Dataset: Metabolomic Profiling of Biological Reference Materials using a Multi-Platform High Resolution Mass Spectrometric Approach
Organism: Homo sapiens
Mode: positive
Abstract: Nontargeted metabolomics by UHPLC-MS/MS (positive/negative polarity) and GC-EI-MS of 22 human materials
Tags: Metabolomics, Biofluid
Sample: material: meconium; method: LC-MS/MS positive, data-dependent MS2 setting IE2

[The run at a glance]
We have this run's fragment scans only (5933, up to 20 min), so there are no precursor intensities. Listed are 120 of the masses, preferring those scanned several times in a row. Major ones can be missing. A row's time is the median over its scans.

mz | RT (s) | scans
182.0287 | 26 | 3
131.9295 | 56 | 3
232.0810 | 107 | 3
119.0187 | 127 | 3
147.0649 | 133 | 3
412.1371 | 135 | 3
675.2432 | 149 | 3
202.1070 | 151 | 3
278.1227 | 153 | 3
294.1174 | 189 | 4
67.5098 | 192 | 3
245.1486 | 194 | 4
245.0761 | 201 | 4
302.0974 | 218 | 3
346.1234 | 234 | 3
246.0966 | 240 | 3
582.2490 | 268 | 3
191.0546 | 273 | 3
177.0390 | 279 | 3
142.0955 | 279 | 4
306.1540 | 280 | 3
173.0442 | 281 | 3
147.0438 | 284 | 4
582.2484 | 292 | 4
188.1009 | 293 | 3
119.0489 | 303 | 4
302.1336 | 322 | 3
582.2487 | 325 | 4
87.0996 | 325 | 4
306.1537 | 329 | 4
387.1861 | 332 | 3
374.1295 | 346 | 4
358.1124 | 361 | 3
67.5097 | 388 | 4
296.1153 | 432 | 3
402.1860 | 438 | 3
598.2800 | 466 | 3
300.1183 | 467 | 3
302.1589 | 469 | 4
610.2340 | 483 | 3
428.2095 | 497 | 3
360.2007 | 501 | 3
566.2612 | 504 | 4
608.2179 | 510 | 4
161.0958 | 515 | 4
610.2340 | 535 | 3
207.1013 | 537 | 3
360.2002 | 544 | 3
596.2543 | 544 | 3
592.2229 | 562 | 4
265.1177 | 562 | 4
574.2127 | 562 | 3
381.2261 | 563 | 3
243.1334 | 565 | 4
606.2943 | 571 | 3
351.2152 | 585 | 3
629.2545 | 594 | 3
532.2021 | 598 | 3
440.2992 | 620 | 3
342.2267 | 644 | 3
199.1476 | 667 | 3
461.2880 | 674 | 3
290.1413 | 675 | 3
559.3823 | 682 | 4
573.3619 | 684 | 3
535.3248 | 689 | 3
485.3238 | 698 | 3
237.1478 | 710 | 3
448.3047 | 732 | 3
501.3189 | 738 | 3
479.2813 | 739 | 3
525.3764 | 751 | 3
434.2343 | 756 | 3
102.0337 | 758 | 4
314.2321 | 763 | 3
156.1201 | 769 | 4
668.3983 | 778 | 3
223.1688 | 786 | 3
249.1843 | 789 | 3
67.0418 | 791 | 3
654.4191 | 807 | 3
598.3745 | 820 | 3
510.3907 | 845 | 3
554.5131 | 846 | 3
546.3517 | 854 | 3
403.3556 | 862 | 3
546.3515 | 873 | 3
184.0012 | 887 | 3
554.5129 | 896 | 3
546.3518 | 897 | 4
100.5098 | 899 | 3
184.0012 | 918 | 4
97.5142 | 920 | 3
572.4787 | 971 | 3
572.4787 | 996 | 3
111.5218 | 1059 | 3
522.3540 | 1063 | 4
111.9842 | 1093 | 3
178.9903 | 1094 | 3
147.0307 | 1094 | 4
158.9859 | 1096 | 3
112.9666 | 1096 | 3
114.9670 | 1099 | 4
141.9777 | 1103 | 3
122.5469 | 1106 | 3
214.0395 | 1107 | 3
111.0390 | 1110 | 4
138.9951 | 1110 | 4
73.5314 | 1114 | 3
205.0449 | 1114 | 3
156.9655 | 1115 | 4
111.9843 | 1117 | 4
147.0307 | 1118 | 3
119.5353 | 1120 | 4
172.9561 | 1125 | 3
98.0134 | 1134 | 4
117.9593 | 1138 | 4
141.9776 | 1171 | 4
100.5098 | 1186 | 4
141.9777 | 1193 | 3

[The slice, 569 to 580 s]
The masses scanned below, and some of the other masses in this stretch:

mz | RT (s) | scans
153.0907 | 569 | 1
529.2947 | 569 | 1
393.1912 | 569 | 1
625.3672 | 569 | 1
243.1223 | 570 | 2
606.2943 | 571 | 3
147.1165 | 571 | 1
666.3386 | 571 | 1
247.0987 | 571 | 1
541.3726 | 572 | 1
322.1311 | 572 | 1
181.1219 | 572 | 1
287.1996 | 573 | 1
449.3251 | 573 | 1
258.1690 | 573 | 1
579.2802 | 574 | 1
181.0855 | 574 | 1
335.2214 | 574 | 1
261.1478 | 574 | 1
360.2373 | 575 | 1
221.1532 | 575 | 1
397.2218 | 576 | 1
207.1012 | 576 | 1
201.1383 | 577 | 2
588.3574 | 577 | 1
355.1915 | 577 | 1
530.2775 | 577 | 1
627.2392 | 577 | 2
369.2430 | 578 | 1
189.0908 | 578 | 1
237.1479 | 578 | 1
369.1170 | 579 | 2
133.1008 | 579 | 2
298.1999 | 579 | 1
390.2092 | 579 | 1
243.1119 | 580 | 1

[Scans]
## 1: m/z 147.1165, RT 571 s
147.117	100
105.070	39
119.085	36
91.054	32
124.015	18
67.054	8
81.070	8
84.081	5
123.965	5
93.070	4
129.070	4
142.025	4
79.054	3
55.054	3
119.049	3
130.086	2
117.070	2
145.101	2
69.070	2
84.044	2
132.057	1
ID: Mass differences fit C2H4 to 119.085, C3H6 to 105.070, C4H8 to 91.054. Fragments with one fitting formula: 145.101 C11H13+, 119.085 C9H11+, 117.070 C9H9+, 105.070 C8H9+, 93.070 C7H9+, 91.054 C7H7+, 81.070 C6H9+, 79.054 C6H7+, 67.054 C5H7+, 55.054 C4H7+. Often a marker: 91.054 (benzyl or tropylium); isomers are possible. No formula scored well. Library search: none.

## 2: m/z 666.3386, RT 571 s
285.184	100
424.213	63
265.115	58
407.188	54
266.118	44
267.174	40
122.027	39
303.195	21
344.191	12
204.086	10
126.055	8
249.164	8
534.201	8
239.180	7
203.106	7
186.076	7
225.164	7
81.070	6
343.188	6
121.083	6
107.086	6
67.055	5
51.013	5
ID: Fragments with one fitting formula: 126.055 C6H8NO2+, 81.070 C6H9+. No formula scored well. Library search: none.

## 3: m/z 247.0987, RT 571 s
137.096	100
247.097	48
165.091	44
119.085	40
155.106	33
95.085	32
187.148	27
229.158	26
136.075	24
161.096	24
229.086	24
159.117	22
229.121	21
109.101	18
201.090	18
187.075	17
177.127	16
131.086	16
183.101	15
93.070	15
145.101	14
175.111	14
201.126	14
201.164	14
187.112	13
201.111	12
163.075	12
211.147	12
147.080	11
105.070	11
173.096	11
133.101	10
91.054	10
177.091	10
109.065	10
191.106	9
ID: Candidate ion formulas, none certain: C11H19O4S+ 0.53. Top candidate: [M+H]+ of C11H18O4S. If C11H19O4S+: peaks explained: 201.111 C10H17O4+, 183.101 C10H15O3+, 177.091 C11H13O2+, 165.091 C10H13O2+, 163.075 C10H11O2+, 161.096 C11H13O+, 155.106 C9H15O2+, 147.080 C10H11O+, 145.101 C11H13+, 137.096 C9H13O+, 133.101 C10H13+, 131.086 C10H11+, 119.085 C9H11+, 109.101 C8H13+, 109.065 C7H9O+, 105.070 C8H9+, 95.085 C7H11+, 93.070 C7H9+, 91.054 C7H7+. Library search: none.

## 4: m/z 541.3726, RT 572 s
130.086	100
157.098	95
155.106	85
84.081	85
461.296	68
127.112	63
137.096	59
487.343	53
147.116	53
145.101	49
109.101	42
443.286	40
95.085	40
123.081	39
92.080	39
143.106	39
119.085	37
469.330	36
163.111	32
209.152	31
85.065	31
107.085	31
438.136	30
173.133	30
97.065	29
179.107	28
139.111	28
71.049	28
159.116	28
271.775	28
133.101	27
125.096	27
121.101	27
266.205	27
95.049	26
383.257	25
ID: Fragments with one fitting formula: 173.133 C13H17+, 155.106 C9H15O2+, 147.116 C11H15+, 145.101 C11H13+, 143.106 C8H15O2+, 139.111 C9H15O+, 137.096 C9H13O+, 133.101 C10H13+, 130.086 C6H12NO2+, 127.112 C8H15O+, 125.096 C8H13O+, 123.081 C8H11O+, 121.101 C9H13+, 119.085 C9H11+, 109.101 C8H13+, 107.085 C8H11+, 97.065 C6H9O+, 95.085 C7H11+, 95.049 C6H7O+, 85.065 C5H9O+, 84.081 C5H10N+, 71.049 C4H7O+. Often a marker: 84.081 (lysine or pipecolate immonium); isomers are possible. No formula scored well. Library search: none.

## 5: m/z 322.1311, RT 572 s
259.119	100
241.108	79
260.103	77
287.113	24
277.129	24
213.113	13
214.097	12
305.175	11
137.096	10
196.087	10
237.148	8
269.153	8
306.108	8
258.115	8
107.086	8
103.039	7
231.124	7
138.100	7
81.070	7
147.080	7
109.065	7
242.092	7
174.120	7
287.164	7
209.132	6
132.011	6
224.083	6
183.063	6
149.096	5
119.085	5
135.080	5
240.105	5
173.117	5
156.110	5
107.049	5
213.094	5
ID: Ion formula C13H24NO6S+; adduct and structure open. This scan alone may not settle the call.

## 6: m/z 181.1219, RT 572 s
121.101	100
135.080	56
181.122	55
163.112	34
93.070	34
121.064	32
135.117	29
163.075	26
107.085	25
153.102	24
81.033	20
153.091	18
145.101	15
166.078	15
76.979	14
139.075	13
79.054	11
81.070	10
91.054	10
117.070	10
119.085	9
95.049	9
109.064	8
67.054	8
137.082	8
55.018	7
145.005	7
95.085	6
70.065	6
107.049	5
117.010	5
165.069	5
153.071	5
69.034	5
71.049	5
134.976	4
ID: Ion formula C11H17O2+; adduct and structure open. Estimated probability 1.00.
Peak formulas, by exact mass: 55.018 = C3H3O+ (C8H14O lost) | 67.054 = C5H7+ (C6H10O2 lost) | 69.034 = C4H5O+ (C7H12O lost) | 71.049 = C4H7O+ (C7H10O lost) | 79.054 = C6H7+ (C5H10O2 lost) | 81.033 = C5H5O+ (C6H12O lost) | 81.070 = C6H9+ (C5H8O2 lost) | 91.054 = C7H7+ (C4H10O2 lost) | 93.070 = C7H9+ (C4H8O2 lost) | 95.049 = C6H7O+ (C5H10O lost) | 95.085 = C7H11+ (C4H6O2 lost) | 107.049 = C7H7O+ (C4H10O lost) | 107.085 = C8H11+ (C3H6O2 lost) | 109.064 = C7H9O+ (C4H8O lost) | 117.070 = C9H9+ | 119.085 = C9H11+ (C2H6O2 lost) | 121.064 = C8H9O+ (C3H8O lost) | 121.101 = C9H13+ (C2H4O2 lost) | 135.080 = C9H11O+ (C2H6O lost) | 135.117 = C10H15+ (CH2O2 lost) | 139.075 = C8H11O2+ (C3H6 lost) | 145.101 = C11H13+ (2 H2O lost) | 153.091 = C9H13O2+ (C2H4 lost) | 163.112 = C11H15O+ (H2O lost) | 181.122 = C11H17O2+ precursor

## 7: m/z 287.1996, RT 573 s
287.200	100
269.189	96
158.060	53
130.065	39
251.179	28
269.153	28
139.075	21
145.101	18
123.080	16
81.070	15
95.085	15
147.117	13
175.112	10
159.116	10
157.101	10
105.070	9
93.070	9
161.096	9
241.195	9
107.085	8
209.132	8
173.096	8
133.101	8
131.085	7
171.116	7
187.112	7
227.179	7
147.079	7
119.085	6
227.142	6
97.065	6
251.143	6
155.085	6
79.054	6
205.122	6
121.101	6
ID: Ion formula C19H27O2+; adduct and structure open. Estimated probability 0.99.
Peak formulas, by exact mass: 79.054 = C6H7+ | 81.070 = C6H9+ | 93.070 = C7H9+ (C12H18O2 lost) | 95.085 = C7H11+ (C12H16O2 lost) | 97.065 = C6H9O+ (C13H18O lost) | 105.070 = C8H9+ (C11H18O2 lost) | 107.085 = C8H11+ (C11H16O2 lost) | 119.085 = C9H11+ (C10H16O2 lost) | 121.101 = C9H13+ (C10H14O2 lost) | 123.080 = C8H11O+ (C11H16O lost) | 131.085 = C10H11+ (C9H16O2 lost) | 133.101 = C10H13+ (C9H14O2 lost) | 139.075 = C8H11O2+ (C11H16 lost) | 145.101 = C11H13+ (C8H14O2 lost) | 147.079 = C10H11O+ (C9H16O lost) | 147.117 = C11H15+ (C8H12O2 lost) | 155.085 = C12H11+ (C7H16O2 lost) | 157.101 = C12H13+ (C7H14O2 lost) | 159.116 = C12H15+ (C7H12O2 lost) | 161.096 = C11H13O+ (C8H14O lost) | 171.116 = C13H15+ (C6H12O2 lost) | 173.096 = C12H13O+ (C7H14O lost) | 175.112 = C12H15O+ (C7H12O lost) | 187.112 = C13H15O+ (C6H12O lost) | 205.122 = C13H17O2+ (C6H10 lost) | 209.132 = C16H17+ | 227.142 = C16H19O+ (C3H8O lost) | 227.179 = C17H23+ (C2H4O2 lost) | 241.195 = C18H25+ (CH2O2 lost) | 251.179 = C19H23+ (2 H2O lost) | 269.189 = C19H25O+ (H2O lost) | 287.200 = C19H27O2+ precursor

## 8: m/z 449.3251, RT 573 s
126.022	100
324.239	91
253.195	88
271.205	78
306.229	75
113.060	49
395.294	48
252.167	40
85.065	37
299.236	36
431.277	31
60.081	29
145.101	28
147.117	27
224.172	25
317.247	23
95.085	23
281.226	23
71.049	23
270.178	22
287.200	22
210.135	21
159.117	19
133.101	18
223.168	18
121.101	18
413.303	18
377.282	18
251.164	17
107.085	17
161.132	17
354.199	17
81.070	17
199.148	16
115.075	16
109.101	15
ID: Ion formula probably C27H45O5+. Estimated probability 0.59.
Peak formulas, by exact mass: 71.049 = C4H7O+ | 81.070 = C6H9+ | 85.065 = C5H9O+ | 95.085 = C7H11+ | 107.085 = C8H11+ | 109.101 = C8H13+ | 113.060 = C6H9O2+ | 115.075 = C6H11O2+ | 121.101 = C9H13+ | 133.101 = C10H13+ | 145.101 = C11H13+ | 147.117 = C11H15+ | 159.117 = C12H15+ | 161.132 = C12H17+ | 199.148 = C15H19+ | 251.164 = C15H23O3+ (C12H22O2 lost) | 271.205 = C19H27O+ (C8H18O4 lost) | 287.200 = C19H27O2+ (C8H18O3 lost) | 299.236 = C21H31O+ (C6H14O4 lost) | 317.247 = C21H33O2+ (C6H12O3 lost) | 395.294 = C27H39O2+ (3 H2O lost)
Structure candidates for C27H44O5 [M+H]+, most likely first: 0.06 CC1C2C(CC3C4CCC5CC(O)CC(O)C5(C)C4CCC32C)OC12CCC(C)(O)CO2 | 0.05 Asperagenin, CC1C2C(CC3C4CC(O)C5CC(O)CCC5(C)C4CCC32C)OC12CCC(C)(O)CO2 | 0.04 Paniculogenin, CC1COC2(OC3CC4C5CC(O)C6CC(O)CCC6(C)C5CCC4(C)C3C2C)C(O)C1 | 0.85 none of these

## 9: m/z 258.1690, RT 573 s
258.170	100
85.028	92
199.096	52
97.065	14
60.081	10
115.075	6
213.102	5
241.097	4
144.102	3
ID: Fragments are those of a acylcarnitine. Mass fits CAR 6:1, C13H23NO4, as [M+H]+.
Peak formulas, by exact mass: 60.081 = C3H10N+ (C10H14O4 lost) | 85.028 = C4H5O2+ (C9H19NO2 lost) | 97.065 = C6H9O+ (C7H15NO3 lost) | 115.075 = C6H11O2+ (C7H13NO2 lost) | 199.096 = C10H15O4+ (C3H9N lost) | 258.170 = C13H24NO4+ precursor

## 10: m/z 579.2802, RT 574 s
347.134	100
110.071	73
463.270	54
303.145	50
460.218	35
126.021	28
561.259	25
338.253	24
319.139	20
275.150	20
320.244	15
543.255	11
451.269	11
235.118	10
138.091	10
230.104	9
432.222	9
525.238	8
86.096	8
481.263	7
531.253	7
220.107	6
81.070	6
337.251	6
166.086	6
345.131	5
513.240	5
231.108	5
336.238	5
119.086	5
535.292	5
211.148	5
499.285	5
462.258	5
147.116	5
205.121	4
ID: Fragments with one fitting formula: 138.091 C8H12NO+, 119.086 C9H11+, 110.071 C5H8N3+, 86.096 C5H12N+, 81.070 C6H9+. Often a marker: 110.071 (histidine immonium); isomers are possible. No formula scored well. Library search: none.

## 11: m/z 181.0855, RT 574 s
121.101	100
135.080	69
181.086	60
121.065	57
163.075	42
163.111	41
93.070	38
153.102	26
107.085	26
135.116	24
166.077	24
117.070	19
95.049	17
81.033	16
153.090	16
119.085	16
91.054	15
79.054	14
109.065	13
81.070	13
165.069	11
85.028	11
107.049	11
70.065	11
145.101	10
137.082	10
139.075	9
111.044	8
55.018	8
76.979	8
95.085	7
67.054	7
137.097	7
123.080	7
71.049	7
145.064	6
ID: Level 4: C10H12O3 | [M+H]+.
Peak formulas, by exact mass: 55.018 = C3H3O+ (C7H10O2 lost) | 67.054 = C5H7+ (C5H6O3 lost) | 71.049 = C4H7O+ (C6H6O2 lost) | 79.054 = C6H7+ (C4H6O3 lost) | 81.033 = C5H5O+ (C5H8O2 lost) | 81.070 = C6H9+ (C4H4O3 lost) | 85.028 = C4H5O2+ (C6H8O lost) | 91.054 = C7H7+ (C3H6O3 lost) | 93.070 = C7H9+ (C3H4O3 lost) | 95.049 = C6H7O+ (C4H6O2 lost) | 95.085 = C7H11+ (C3H2O3 lost) | 107.049 = C7H7O+ (C3H6O2 lost) | 107.085 = C8H11+ (C2H2O3 lost) | 109.065 = C7H9O+ (C3H4O2 lost) | 111.044 = C6H7O2+ (C4H6O lost) | 117.070 = C9H9+ (CH2O2 + H2O lost) | 119.085 = C9H11+ (CH2O3 lost) | 121.065 = C8H9O+ (C2H4O2 lost) | 123.080 = C8H11O+ (C2H2O2 lost) | 135.080 = C9H11O+ (CH2O2 lost) | 137.097 = C9H13O+ (CO2 lost) | 139.075 = C8H11O2+ (C2H2O lost) | 145.064 = C10H9O+ (2 H2O lost) | 153.090 = C9H13O2+ (CO lost) | 163.075 = C10H11O2+ (H2O lost) | 181.086 = C10H13O3+ precursor

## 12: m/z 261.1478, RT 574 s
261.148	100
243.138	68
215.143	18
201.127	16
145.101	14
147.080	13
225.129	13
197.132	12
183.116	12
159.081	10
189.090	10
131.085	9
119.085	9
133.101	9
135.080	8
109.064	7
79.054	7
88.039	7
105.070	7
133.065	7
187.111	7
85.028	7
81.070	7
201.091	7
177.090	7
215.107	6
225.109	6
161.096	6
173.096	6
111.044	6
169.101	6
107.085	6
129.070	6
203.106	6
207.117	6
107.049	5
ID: Ion formula C16H21O3+; adduct and structure open. Estimated probability 1.00.
Peak formulas, by exact mass: 79.054 = C6H7+ (C10H14O3 lost) | 81.070 = C6H9+ (C10H12O3 lost) | 85.028 = C4H5O2+ (C12H16O lost) | 105.070 = C8H9+ (C8H12O3 lost) | 107.049 = C7H7O+ (C9H14O2 lost) | 107.085 = C8H11+ (C8H10O3 lost) | 109.064 = C7H9O+ (C9H12O2 lost) | 111.044 = C6H7O2+ (C10H14O lost) | 119.085 = C9H11+ (C7H10O3 lost) | 129.070 = C10H9+ (C6H12O3 lost) | 131.085 = C10H11+ (C6H10O3 lost) | 133.065 = C9H9O+ (C7H12O2 lost) | 133.101 = C10H13+ (C6H8O3 lost) | 135.080 = C9H11O+ (C7H10O2 lost) | 145.101 = C11H13+ (C5H8O3 lost) | 147.080 = C10H11O+ (C6H10O2 lost) | 159.081 = C11H11O+ (C5H10O2 lost) | 161.096 = C11H13O+ (C5H8O2 lost) | 169.101 = C13H13+ (C3H8O3 lost) | 173.096 = C12H13O+ (C4H8O2 lost) | 177.090 = C11H13O2+ (C5H8O lost) | 183.116 = C14H15+ (C2H6O3 lost) | 187.111 = C13H15O+ (C3H6O2 lost) | 189.090 = C12H13O2+ (C4H8O lost) | 197.132 = C15H17+ (CH2O2 + H2O lost) | 201.091 = C13H13O2+ (C3H8O lost) | 201.127 = C14H17O+ (C2H4O2 lost) | 203.106 = C13H15O2+ (C3H6O lost) | 207.117 = C16H15+ (3 H2O lost) | 215.107 = C14H15O2+ (C2H6O lost) | 215.143 = C15H19O+ (CH2O2 lost) | 243.138 = C16H19O2+ (H2O lost) | 261.148 = C16H21O3+ precursor

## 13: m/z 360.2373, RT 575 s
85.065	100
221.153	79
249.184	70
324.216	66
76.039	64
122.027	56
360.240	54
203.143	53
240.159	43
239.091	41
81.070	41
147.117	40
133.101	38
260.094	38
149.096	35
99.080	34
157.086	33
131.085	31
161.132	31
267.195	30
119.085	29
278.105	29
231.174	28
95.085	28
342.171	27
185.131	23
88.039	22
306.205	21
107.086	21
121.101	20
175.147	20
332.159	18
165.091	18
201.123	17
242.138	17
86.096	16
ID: Ion formula probably C18H34NO6+. Estimated probability 0.59.
Peak formulas, by exact mass: 76.039 = C2H6NO2+ | 81.070 = C6H9+ | 85.065 = C5H9O+ | 86.096 = C5H12N+ | 88.039 = C3H6NO2+ | 95.085 = C7H11+ | 99.080 = C6H11O+ | 107.086 = C8H11+ | 119.085 = C9H11+ | 121.101 = C9H13+ | 131.085 = C10H11+ | 133.101 = C10H13+ | 147.117 = C11H15+ | 149.096 = C10H13O+ | 157.086 = C8H13O3+ | 161.132 = C12H17+ | 165.091 = C10H13O2+ | 175.147 = C13H19+ | 231.174 = C16H23O+ | 240.159 = C13H22NO3+ (C5H12O3 lost) | 242.138 = C12H20NO4+ (C6H14O2 lost) | 249.184 = C16H25O2+ | 267.195 = C16H27O3+ (C2H7NO3 lost) | 306.205 = C18H28NO3+ (3 H2O lost) | 324.216 = C18H30NO4+ (2 H2O lost) | 360.240 = C18H34NO6+ precursor

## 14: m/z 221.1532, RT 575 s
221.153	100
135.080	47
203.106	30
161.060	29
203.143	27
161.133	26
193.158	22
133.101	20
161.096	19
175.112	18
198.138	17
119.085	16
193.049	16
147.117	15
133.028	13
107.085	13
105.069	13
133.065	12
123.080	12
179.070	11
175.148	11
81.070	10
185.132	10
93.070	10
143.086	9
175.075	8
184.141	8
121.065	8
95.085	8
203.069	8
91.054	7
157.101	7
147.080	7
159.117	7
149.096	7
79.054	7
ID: Ion formula C14H21O2+; adduct and structure open. Estimated probability 1.00.
Peak formulas, by exact mass: 79.054 = C6H7+ (C8H14O2 lost) | 81.070 = C6H9+ (C8H12O2 lost) | 91.054 = C7H7+ (C7H14O2 lost) | 93.070 = C7H9+ (C7H12O2 lost) | 95.085 = C7H11+ (C7H10O2 lost) | 105.069 = C8H9+ (C6H12O2 lost) | 107.085 = C8H11+ (C6H10O2 lost) | 119.085 = C9H11+ (C5H10O2 lost) | 121.065 = C8H9O+ (C6H12O lost) | 123.080 = C8H11O+ (C6H10O lost) | 133.065 = C9H9O+ (C5H12O lost) | 133.101 = C10H13+ (C4H8O2 lost) | 135.080 = C9H11O+ (C5H10O lost) | 143.086 = C11H11+ | 147.080 = C10H11O+ (C4H10O lost) | 147.117 = C11H15+ (C3H6O2 lost) | 149.096 = C10H13O+ (C4H8O lost) | 157.101 = C12H13+ | 159.117 = C12H15+ (C2H6O2 lost) | 161.096 = C11H13O+ (C3H8O lost) | 161.133 = C12H17+ (C2H4O2 lost) | 175.112 = C12H15O+ (C2H6O lost) | 175.148 = C13H19+ (CH2O2 lost) | 185.132 = C14H17+ (2 H2O lost) | 193.158 = C13H21O+ (CO lost) | 203.143 = C14H19O+ (H2O lost) | 221.153 = C14H21O2+ precursor

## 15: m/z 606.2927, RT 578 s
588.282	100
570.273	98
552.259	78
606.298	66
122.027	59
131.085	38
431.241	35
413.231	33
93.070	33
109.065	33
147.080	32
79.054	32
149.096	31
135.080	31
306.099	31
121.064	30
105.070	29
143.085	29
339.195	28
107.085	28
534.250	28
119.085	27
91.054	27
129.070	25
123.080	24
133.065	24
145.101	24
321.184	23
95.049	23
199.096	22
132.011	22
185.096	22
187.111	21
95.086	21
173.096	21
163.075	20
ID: Mass differences fit H2O to 588.282, 2 H2O to 570.273. Fragments with one fitting formula: 149.096 C10H13O+, 145.101 C11H13+, 143.085 C11H11+, 135.080 C9H11O+, 131.085 C10H11+, 129.070 C10H9+, 123.080 C8H11O+, 121.064 C8H9O+, 119.085 C9H11+, 109.065 C7H9O+, 107.085 C8H11+, 105.070 C8H9+, 95.086 C7H11+, 95.049 C6H7O+, 93.070 C7H9+, 91.054 C7H7+, 79.054 C6H7+. Often a marker: 91.054 (benzyl or tropylium); isomers are possible. Candidate ion formulas, none certain: C28H48NO11S+ 0.17; C35H41N3NaO5+ 0.10. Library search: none.

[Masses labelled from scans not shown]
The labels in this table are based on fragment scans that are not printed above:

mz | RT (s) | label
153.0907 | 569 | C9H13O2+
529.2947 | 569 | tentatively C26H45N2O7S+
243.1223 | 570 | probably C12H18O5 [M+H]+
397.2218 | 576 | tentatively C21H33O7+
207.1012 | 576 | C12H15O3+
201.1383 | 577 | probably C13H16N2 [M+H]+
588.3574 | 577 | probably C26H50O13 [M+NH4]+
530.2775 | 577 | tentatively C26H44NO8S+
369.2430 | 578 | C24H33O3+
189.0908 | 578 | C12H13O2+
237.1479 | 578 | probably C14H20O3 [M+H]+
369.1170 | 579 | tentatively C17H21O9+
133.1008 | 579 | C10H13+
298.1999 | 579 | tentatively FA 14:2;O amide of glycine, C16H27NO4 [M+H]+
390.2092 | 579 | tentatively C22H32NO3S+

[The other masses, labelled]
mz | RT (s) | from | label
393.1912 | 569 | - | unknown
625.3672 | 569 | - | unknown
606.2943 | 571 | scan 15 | unknown
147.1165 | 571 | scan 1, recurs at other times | unknown (perhaps background, or a peak's tail)
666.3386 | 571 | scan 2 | unknown
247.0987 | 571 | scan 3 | unknown
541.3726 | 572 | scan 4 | unknown
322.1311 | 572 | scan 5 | probably C13H24NO6S+
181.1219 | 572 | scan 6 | C11H17O2+
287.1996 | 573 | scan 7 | C19H27O2+
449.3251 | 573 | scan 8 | tentatively C27H45O5+
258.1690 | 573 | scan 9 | CAR 6:1, C13H23NO4 [M+H]+
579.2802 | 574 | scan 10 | unknown
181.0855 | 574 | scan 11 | probably C10H12O3 [M+H]+
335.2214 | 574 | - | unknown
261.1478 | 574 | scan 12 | C16H21O3+
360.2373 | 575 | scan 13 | tentatively C18H34NO6+
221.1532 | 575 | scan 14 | C14H21O2+
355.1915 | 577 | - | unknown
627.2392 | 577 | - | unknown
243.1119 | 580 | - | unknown